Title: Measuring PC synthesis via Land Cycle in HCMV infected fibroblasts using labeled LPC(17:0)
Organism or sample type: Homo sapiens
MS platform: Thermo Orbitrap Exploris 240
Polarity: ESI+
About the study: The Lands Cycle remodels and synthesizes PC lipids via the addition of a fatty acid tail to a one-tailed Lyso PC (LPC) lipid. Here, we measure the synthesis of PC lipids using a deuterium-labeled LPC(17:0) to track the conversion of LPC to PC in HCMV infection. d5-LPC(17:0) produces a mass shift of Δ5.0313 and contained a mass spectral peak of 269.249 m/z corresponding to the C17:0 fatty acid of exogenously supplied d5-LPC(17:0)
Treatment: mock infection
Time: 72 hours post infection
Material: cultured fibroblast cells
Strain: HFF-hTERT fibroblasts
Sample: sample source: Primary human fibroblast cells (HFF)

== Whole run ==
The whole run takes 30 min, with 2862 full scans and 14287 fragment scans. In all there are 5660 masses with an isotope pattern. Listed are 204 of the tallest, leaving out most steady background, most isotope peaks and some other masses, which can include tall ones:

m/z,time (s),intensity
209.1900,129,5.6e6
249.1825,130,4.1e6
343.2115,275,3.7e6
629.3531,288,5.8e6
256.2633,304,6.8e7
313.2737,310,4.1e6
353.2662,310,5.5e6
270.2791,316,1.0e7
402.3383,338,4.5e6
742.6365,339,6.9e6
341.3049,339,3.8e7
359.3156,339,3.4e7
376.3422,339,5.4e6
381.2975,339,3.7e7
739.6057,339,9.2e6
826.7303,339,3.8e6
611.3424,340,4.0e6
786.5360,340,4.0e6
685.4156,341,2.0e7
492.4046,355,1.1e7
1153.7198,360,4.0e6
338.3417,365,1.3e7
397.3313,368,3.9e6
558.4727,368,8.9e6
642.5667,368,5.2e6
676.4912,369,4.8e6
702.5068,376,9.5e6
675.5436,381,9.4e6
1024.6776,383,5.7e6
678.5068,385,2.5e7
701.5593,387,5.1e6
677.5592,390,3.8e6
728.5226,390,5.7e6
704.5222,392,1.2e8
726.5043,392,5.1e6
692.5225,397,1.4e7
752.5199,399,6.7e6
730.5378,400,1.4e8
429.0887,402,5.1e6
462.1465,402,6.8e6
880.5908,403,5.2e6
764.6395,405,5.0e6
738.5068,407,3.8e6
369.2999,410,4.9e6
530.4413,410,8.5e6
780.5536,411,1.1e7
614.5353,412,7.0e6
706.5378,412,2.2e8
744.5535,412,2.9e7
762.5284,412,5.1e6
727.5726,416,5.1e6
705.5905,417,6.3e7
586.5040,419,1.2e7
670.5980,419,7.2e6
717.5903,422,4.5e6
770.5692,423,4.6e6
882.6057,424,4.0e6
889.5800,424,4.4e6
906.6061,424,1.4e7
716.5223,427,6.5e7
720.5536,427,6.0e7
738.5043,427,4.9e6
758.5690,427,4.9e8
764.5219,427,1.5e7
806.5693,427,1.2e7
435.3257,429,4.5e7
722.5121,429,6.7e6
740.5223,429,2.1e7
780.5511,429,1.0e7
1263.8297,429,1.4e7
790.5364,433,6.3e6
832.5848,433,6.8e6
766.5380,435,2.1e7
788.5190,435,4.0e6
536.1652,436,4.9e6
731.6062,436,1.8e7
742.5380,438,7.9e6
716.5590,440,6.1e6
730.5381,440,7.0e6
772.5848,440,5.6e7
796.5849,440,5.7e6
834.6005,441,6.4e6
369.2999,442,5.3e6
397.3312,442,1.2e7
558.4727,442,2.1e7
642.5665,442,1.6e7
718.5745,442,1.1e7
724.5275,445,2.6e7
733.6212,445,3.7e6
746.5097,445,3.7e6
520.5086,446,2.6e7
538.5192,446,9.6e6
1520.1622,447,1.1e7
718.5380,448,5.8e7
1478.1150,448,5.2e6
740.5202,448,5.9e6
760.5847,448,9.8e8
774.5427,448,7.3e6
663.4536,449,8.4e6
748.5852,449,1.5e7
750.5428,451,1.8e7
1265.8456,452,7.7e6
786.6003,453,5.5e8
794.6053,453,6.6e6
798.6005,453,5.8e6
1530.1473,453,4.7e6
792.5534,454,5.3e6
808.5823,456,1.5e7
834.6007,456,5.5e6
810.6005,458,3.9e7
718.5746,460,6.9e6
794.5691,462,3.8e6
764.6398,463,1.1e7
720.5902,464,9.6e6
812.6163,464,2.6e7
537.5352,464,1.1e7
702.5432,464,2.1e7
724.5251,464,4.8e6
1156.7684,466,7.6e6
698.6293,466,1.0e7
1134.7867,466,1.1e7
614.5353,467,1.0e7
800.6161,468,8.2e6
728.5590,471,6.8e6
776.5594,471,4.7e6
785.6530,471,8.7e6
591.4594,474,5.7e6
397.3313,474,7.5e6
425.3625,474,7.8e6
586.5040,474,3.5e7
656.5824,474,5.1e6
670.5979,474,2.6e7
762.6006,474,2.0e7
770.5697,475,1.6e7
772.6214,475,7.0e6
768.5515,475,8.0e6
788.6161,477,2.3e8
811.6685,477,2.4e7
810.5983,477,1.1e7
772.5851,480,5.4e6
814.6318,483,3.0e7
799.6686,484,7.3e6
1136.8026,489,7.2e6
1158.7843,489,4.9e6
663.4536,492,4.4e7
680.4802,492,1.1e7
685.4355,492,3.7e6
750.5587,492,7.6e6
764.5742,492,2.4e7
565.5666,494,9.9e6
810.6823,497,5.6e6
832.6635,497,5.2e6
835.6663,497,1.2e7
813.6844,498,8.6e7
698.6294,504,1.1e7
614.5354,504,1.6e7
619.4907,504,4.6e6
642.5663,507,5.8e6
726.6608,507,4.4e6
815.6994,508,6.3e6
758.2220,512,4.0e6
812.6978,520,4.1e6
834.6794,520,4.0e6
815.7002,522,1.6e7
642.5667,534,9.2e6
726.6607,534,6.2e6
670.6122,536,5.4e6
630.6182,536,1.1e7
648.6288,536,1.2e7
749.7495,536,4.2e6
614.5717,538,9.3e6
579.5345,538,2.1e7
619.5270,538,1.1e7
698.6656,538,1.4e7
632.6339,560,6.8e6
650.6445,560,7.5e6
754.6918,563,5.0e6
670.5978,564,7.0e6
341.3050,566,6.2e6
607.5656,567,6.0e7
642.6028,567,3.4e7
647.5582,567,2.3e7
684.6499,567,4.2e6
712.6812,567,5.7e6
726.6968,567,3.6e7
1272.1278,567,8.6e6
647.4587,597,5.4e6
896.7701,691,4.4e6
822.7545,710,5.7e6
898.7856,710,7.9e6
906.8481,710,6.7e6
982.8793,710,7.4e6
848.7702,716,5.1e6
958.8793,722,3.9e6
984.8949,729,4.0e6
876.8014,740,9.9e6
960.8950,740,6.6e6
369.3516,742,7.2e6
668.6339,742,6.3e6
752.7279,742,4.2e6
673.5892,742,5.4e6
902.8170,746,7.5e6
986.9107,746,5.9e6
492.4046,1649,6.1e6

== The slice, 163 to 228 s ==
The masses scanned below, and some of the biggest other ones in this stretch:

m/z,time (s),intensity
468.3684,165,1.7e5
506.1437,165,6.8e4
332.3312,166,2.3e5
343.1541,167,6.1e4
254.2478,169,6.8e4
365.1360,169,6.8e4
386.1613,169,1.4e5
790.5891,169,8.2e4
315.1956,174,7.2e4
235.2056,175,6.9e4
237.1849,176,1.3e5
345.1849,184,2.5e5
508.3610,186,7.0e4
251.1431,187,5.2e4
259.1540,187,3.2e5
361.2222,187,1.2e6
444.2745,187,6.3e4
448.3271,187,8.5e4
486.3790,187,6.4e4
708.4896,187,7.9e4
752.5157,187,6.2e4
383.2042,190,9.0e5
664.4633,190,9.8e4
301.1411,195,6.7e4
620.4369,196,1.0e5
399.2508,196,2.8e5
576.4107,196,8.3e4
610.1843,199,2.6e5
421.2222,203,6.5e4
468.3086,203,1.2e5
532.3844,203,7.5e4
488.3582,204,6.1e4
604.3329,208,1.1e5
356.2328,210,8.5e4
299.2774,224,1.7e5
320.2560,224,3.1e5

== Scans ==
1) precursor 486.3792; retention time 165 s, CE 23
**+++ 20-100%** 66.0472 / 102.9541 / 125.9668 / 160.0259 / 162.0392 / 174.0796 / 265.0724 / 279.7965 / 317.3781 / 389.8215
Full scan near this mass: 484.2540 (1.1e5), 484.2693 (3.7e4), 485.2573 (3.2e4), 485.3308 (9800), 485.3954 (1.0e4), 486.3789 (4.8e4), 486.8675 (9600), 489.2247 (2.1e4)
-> Ion formula probably C27H52NO6+. This ion alone may not settle the call. Much of the strong signal is not assigned to this ion.

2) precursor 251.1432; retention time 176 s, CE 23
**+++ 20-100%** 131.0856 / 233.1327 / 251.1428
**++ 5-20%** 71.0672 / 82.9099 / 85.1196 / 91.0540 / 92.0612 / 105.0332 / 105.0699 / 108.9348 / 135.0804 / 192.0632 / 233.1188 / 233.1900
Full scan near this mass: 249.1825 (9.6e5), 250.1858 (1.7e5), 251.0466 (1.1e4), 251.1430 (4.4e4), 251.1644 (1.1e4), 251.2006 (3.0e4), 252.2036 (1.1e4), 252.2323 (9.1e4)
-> Composition C18H19O+; not identified further. (p = 1.00).
Peaks: 91.0540 C7H7+ (C11H12O lost) | 92.0612 C7H8+• | 105.0332 C7H5O+ (C11H14 lost) | 105.0699 C8H9+ (C10H10O lost) | 131.0856 C10H11+ (C8H8O lost) | 135.0804 C9H11O+ (C9H8 lost) | 233.1327 C18H17+ (H2O lost) | 251.1428 precursor

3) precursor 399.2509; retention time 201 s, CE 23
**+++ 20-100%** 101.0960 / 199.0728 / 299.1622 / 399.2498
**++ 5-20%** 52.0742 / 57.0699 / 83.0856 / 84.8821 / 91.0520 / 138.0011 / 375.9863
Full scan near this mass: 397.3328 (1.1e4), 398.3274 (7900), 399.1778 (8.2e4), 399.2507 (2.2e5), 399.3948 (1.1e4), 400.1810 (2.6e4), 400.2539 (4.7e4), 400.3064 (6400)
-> Putatively Tri(butoxyethyl)phosphate (C18H39O7P, [M+H]+): C(COCCCC)OP(=O)(OCCOCCCC)OCCOCCCC. (Organic acids and derivatives > Organic phosphoric acids and derivatives).
Peaks: 57.0699 C4H9+ from *CCCC | 83.0856 C6H11+ | 101.0960 C6H13O+ from *CCOCCCC | 199.0728 C6H16O5P+ | 299.1622 C12H28O6P+ from *OP(=O)(OCCOCCCC)OCCOCCCC | 399.2498 precursor

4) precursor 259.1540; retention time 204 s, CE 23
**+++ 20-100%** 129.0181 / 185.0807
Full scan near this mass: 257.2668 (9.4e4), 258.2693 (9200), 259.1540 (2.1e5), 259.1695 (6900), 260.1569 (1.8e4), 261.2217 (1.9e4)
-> Likely formula C13H22O5 ([M+H]+, ion C13H23O5+). A better scan would help confirm this. (p = 0.86).
Peaks: 129.0181 C5H5O4+ (C8H18O lost) | 185.0807 C9H13O4+ (C4H10O lost)
Possible structures for C13H22O5 [M+H]+ (probability): dibutyl 3-oxopentanedioate, CCCCOC(=O)CC(=O)CC(=O)OCCCC: 7% | dibutyl 2-acetylpropanedioate, CCCCOC(=O)C(C(C)=O)C(=O)OCCCC: 4% | something else: 89%

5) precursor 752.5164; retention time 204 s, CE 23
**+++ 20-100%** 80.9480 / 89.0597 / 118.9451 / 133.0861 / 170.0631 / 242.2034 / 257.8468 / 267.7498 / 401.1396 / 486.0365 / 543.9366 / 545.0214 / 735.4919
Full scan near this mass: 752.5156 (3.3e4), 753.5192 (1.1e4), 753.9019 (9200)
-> Composition C38H74NO13+; not identified further. A better scan would help confirm this. Much of the strong signal is not assigned to this ion.

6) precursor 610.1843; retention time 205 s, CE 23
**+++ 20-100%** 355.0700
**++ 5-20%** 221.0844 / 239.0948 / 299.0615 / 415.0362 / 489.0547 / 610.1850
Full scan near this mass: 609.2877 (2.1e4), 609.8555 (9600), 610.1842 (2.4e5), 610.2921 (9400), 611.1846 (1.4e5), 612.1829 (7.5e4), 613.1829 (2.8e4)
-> Reads as siloxane background ion. (p = 0.95)

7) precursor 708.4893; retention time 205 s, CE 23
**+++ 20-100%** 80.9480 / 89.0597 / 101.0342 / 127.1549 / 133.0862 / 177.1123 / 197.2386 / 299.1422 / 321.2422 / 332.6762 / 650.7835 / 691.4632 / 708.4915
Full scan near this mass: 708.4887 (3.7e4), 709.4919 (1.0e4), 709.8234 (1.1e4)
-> Likely formula C36H66O12 ([M+NH4]+, ion C36H70NO12+). A better scan would help confirm this. (p = 0.91).
Peaks: 89.0597 C4H9O2+ | 133.0862 C6H13O3+ | 177.1123 C8H17O4+ | 299.1422 C22H19O+ | 321.2422 C20H33O3+ | 691.4632 C36H67O12+ (NH3 lost) | 708.4915 precursor
Possible structures for C36H66O12 [M+NH4]+ (probability): Octoxynol-11, CC(C)(C)CC(C)(C)c1ccc(OCCOCCOCCOCCOCCOCCOCCOCCOCCOCCOCCO)cc1: 46% | CCCCCCCCc1ccc(OCCOCCOCCOCCOCCOCCOCCOCCOCCOCCOCCO)cc1: 10% | something else: 44%

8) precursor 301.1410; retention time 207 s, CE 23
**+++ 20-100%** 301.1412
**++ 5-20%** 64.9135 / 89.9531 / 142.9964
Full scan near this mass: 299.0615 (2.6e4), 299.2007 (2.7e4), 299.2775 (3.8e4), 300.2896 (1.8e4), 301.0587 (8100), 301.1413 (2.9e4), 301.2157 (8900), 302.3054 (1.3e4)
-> Ion formula probably C16H22NaO4+. A better scan would help confirm this.

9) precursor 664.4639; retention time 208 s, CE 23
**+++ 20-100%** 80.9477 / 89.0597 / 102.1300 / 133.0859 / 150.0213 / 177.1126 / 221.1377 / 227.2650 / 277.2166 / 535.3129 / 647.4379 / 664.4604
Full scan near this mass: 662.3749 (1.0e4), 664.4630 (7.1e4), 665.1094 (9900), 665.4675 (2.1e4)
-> [M+NH4]+ of C34H62O11; best candidate, uncertain: Oxtoxynol-10, CC(C)(C)CC(C)(C)c1ccc(OCCOCCOCCOCCOCCOCCOCCOCCOCCOCCO)cc1. (p = 0.57). Class: Benzene and substituted derivatives.
Peaks: 89.0597 C4H9O2+ | 133.0859 C6H13O3+ | 177.1126 C8H17O4+ | 221.1377 C10H21O5+ | 277.2166 C18H29O2+ | 647.4379 C34H63O11+ (NH3 lost) | 664.4604 precursor
Possible structures for C34H62O11 [M+NH4]+ (probability): Oxtoxynol-10, CC(C)(C)CC(C)(C)c1ccc(OCCOCCOCCOCCOCCOCCOCCOCCOCCOCCO)cc1: 57% | CCCCCCCCc1ccc(OCCOCCOCCOCCOCCOCCOCCOCCOCCOCCO)cc1: 6% | CCCCCC(C)(C)c1ccc(OCCOCCOCCOCCOCCOCCOCCOCCOCCOCCO)cc1: 4% | CC(C)(C)c1ccc(OCCOCCOCCOCCOCCOCCOCCOCCOCCOCCO)c(C(C)(C)C)c1: 3% | something else: 30%

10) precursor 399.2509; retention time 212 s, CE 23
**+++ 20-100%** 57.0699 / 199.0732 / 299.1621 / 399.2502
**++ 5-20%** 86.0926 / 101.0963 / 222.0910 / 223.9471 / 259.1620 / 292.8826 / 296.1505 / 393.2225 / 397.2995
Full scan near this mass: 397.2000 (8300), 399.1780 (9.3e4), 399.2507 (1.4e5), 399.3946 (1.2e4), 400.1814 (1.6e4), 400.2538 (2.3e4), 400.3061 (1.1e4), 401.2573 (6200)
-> Likely Tri(butoxyethyl)phosphate, CCCCOCCOP(=O)(OCCOCCCC)OCCOCCCC (C18H39O7P, [M+H]+). (p = 0.89).
Peaks: 57.0699 C4H9+ from *CCCC | 101.0963 C6H13O+ from *CCOCCCC | 199.0732 C6H16O5P+ | 299.1621 C12H28O6P+ from *OP(=O)(OCCOCCCC)OCCOCCCC | 399.2502 precursor
Possible structures for C18H39O7P [M+H]+ (probability): Tri(butoxyethyl)phosphate, CCCCOCCOP(=O)(OCCOCCCC)OCCOCCCC: 89% | something else: 11%

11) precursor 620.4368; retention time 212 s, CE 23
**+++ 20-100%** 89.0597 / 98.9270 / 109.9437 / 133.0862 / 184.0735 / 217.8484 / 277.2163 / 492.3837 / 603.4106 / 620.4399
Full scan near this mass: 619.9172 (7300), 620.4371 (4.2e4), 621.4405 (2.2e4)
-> Precursor loses NH3 to 603.4106.

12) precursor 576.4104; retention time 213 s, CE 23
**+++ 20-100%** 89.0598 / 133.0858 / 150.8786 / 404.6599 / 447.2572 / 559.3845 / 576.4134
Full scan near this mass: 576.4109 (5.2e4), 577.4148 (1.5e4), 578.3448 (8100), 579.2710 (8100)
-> Likely Anapoe-X-114, CC(C)(C)CC(C)(C)c1ccc(OCCOCCOCCOCCOCCOCCOCCOCCO)cc1 (C30H54O9, [M+NH4]+). (p = 0.70). Class: Benzene and substituted derivatives.
Peaks: 89.0598 C4H9O2+ from *CCOCCO | 133.0858 C6H13O3+ from *CCOCCOCCO | 559.3845 C30H55O9+ (NH3 lost) | 576.4134 precursor
Possible structures for C30H54O9 [M+NH4]+ (probability): Anapoe-X-114, CC(C)(C)CC(C)(C)c1ccc(OCCOCCOCCOCCOCCOCCOCCOCCO)cc1: 70% | CCCCCCCCc1ccc(OCCOCCOCCOCCOCCOCCOCCOCCO)cc1: 5% | something else: 25%

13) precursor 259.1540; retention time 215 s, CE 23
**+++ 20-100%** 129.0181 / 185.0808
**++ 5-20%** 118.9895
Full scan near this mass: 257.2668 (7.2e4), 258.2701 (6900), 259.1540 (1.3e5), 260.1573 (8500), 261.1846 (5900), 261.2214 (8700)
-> Likely formula C13H22O5 ([M+H]+, ion C13H23O5+). A better scan would help confirm this. (p = 0.86).
Peaks: 129.0181 C5H5O4+ (C8H18O lost) | 185.0808 C9H13O4+ (C4H10O lost)
Possible structures for C13H22O5 [M+H]+ (probability): dibutyl 3-oxopentanedioate, CCCCOC(=O)CC(=O)CC(=O)OCCCC: 7% | dibutyl 2-acetylpropanedioate, CCCCOC(=O)C(C(C)=O)C(=O)OCCCC: 4% | something else: 89%

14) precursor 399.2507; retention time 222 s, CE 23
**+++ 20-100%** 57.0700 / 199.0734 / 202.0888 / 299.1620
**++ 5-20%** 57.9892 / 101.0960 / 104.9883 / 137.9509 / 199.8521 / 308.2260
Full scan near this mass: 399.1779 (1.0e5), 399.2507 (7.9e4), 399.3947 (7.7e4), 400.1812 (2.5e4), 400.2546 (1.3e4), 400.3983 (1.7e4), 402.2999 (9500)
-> [M+H]+ of C18H39O7P; best candidate, uncertain: Tri(butoxyethyl)phosphate, CCCCOCCOP(=O)(OCCOCCCC)OCCOCCCC. (p = 0.61) The spectrum may be mixed.
Peaks: 57.0700 C4H9+ | 101.0960 C6H13O+ | 199.0734 C6H16O5P+ | 299.1620 C12H28O6P+ (C6H12O lost)
Possible structures for C18H39O7P [M+H]+ (probability): Tri(butoxyethyl)phosphate, CCCCOCCOP(=O)(OCCOCCCC)OCCOCCCC: 73% | tris[1-(2-methylpropoxy)ethyl] phosphate, CC(C)COC(C)OP(=O)(OC(C)OCC(C)C)OC(C)OCC(C)C: 10% | something else: 17%

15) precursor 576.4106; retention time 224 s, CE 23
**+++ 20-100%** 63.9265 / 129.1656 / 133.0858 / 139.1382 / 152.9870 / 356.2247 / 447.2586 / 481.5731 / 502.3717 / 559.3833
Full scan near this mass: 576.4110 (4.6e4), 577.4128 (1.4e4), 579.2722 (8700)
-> Ion formula probably C30H58NO9+. A better scan would help confirm this.

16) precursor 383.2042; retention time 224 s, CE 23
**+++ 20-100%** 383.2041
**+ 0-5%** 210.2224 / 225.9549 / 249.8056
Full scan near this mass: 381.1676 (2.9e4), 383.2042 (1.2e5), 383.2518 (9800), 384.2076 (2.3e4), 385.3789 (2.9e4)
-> Ion formula probably C18H32NaO7+. A better scan would help confirm this.

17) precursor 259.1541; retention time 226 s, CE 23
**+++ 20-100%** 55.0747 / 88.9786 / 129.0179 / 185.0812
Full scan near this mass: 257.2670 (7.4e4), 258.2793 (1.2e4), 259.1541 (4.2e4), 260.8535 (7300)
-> Likely formula C13H22O5 ([M+H]+, ion C13H23O5+). A better scan would help confirm this. (p = 0.86).
Peaks: 129.0179 C5H5O4+ (C8H18O lost) | 185.0812 C9H13O4+ (C4H10O lost)
Possible structures for C13H22O5 [M+H]+ (probability): dibutyl 3-oxopentanedioate, CCCCOC(=O)CC(=O)CC(=O)OCCCC: 7% | dibutyl 2-acetylpropanedioate, CCCCOC(=O)C(C(C)=O)C(=O)OCCCC: 4% | something else: 89%

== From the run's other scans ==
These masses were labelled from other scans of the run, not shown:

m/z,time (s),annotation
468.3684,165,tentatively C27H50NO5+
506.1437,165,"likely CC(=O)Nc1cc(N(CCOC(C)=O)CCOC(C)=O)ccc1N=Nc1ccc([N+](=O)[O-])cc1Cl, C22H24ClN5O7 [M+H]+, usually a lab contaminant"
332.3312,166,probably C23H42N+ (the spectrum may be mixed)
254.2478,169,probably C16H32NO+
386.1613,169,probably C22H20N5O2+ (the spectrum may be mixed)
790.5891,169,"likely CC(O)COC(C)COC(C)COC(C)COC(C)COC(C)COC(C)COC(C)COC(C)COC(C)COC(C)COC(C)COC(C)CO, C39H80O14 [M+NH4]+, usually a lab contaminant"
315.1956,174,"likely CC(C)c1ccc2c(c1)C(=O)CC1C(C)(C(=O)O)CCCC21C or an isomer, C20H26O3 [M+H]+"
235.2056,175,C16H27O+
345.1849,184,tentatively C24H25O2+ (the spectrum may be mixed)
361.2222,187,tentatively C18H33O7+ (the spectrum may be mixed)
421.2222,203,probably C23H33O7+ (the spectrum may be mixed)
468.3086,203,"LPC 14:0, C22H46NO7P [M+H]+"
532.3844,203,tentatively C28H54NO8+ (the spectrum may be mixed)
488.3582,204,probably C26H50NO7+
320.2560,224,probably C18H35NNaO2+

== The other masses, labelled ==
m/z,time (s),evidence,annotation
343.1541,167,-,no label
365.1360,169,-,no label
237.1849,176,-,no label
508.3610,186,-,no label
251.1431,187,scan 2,C18H19O+
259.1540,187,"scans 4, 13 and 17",probably C13H22O5 [M+H]+
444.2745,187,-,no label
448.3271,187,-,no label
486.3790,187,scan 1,tentatively C27H52NO6+ (the spectrum may be mixed)
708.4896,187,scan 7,probably C36H66O12 [M+NH4]+
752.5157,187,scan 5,probably C38H74NO13+ (the spectrum may be mixed)
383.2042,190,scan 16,tentatively C18H32NaO7+
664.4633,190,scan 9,"tentatively Oxtoxynol-10, C34H62O11 [M+NH4]+, usually a lab contaminant"
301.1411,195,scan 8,tentatively C16H22NaO4+
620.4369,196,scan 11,no label
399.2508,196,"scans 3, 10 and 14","putatively Tri(butoxyethyl)phosphate, C18H39O7P [M+H]+, usually a lab contaminant"
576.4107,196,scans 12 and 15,"likely Anapoe-X-114, C30H54O9 [M+NH4]+, usually a lab contaminant"
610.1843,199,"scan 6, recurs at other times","probably a siloxane background ion (perhaps background, or a peak's tail)"
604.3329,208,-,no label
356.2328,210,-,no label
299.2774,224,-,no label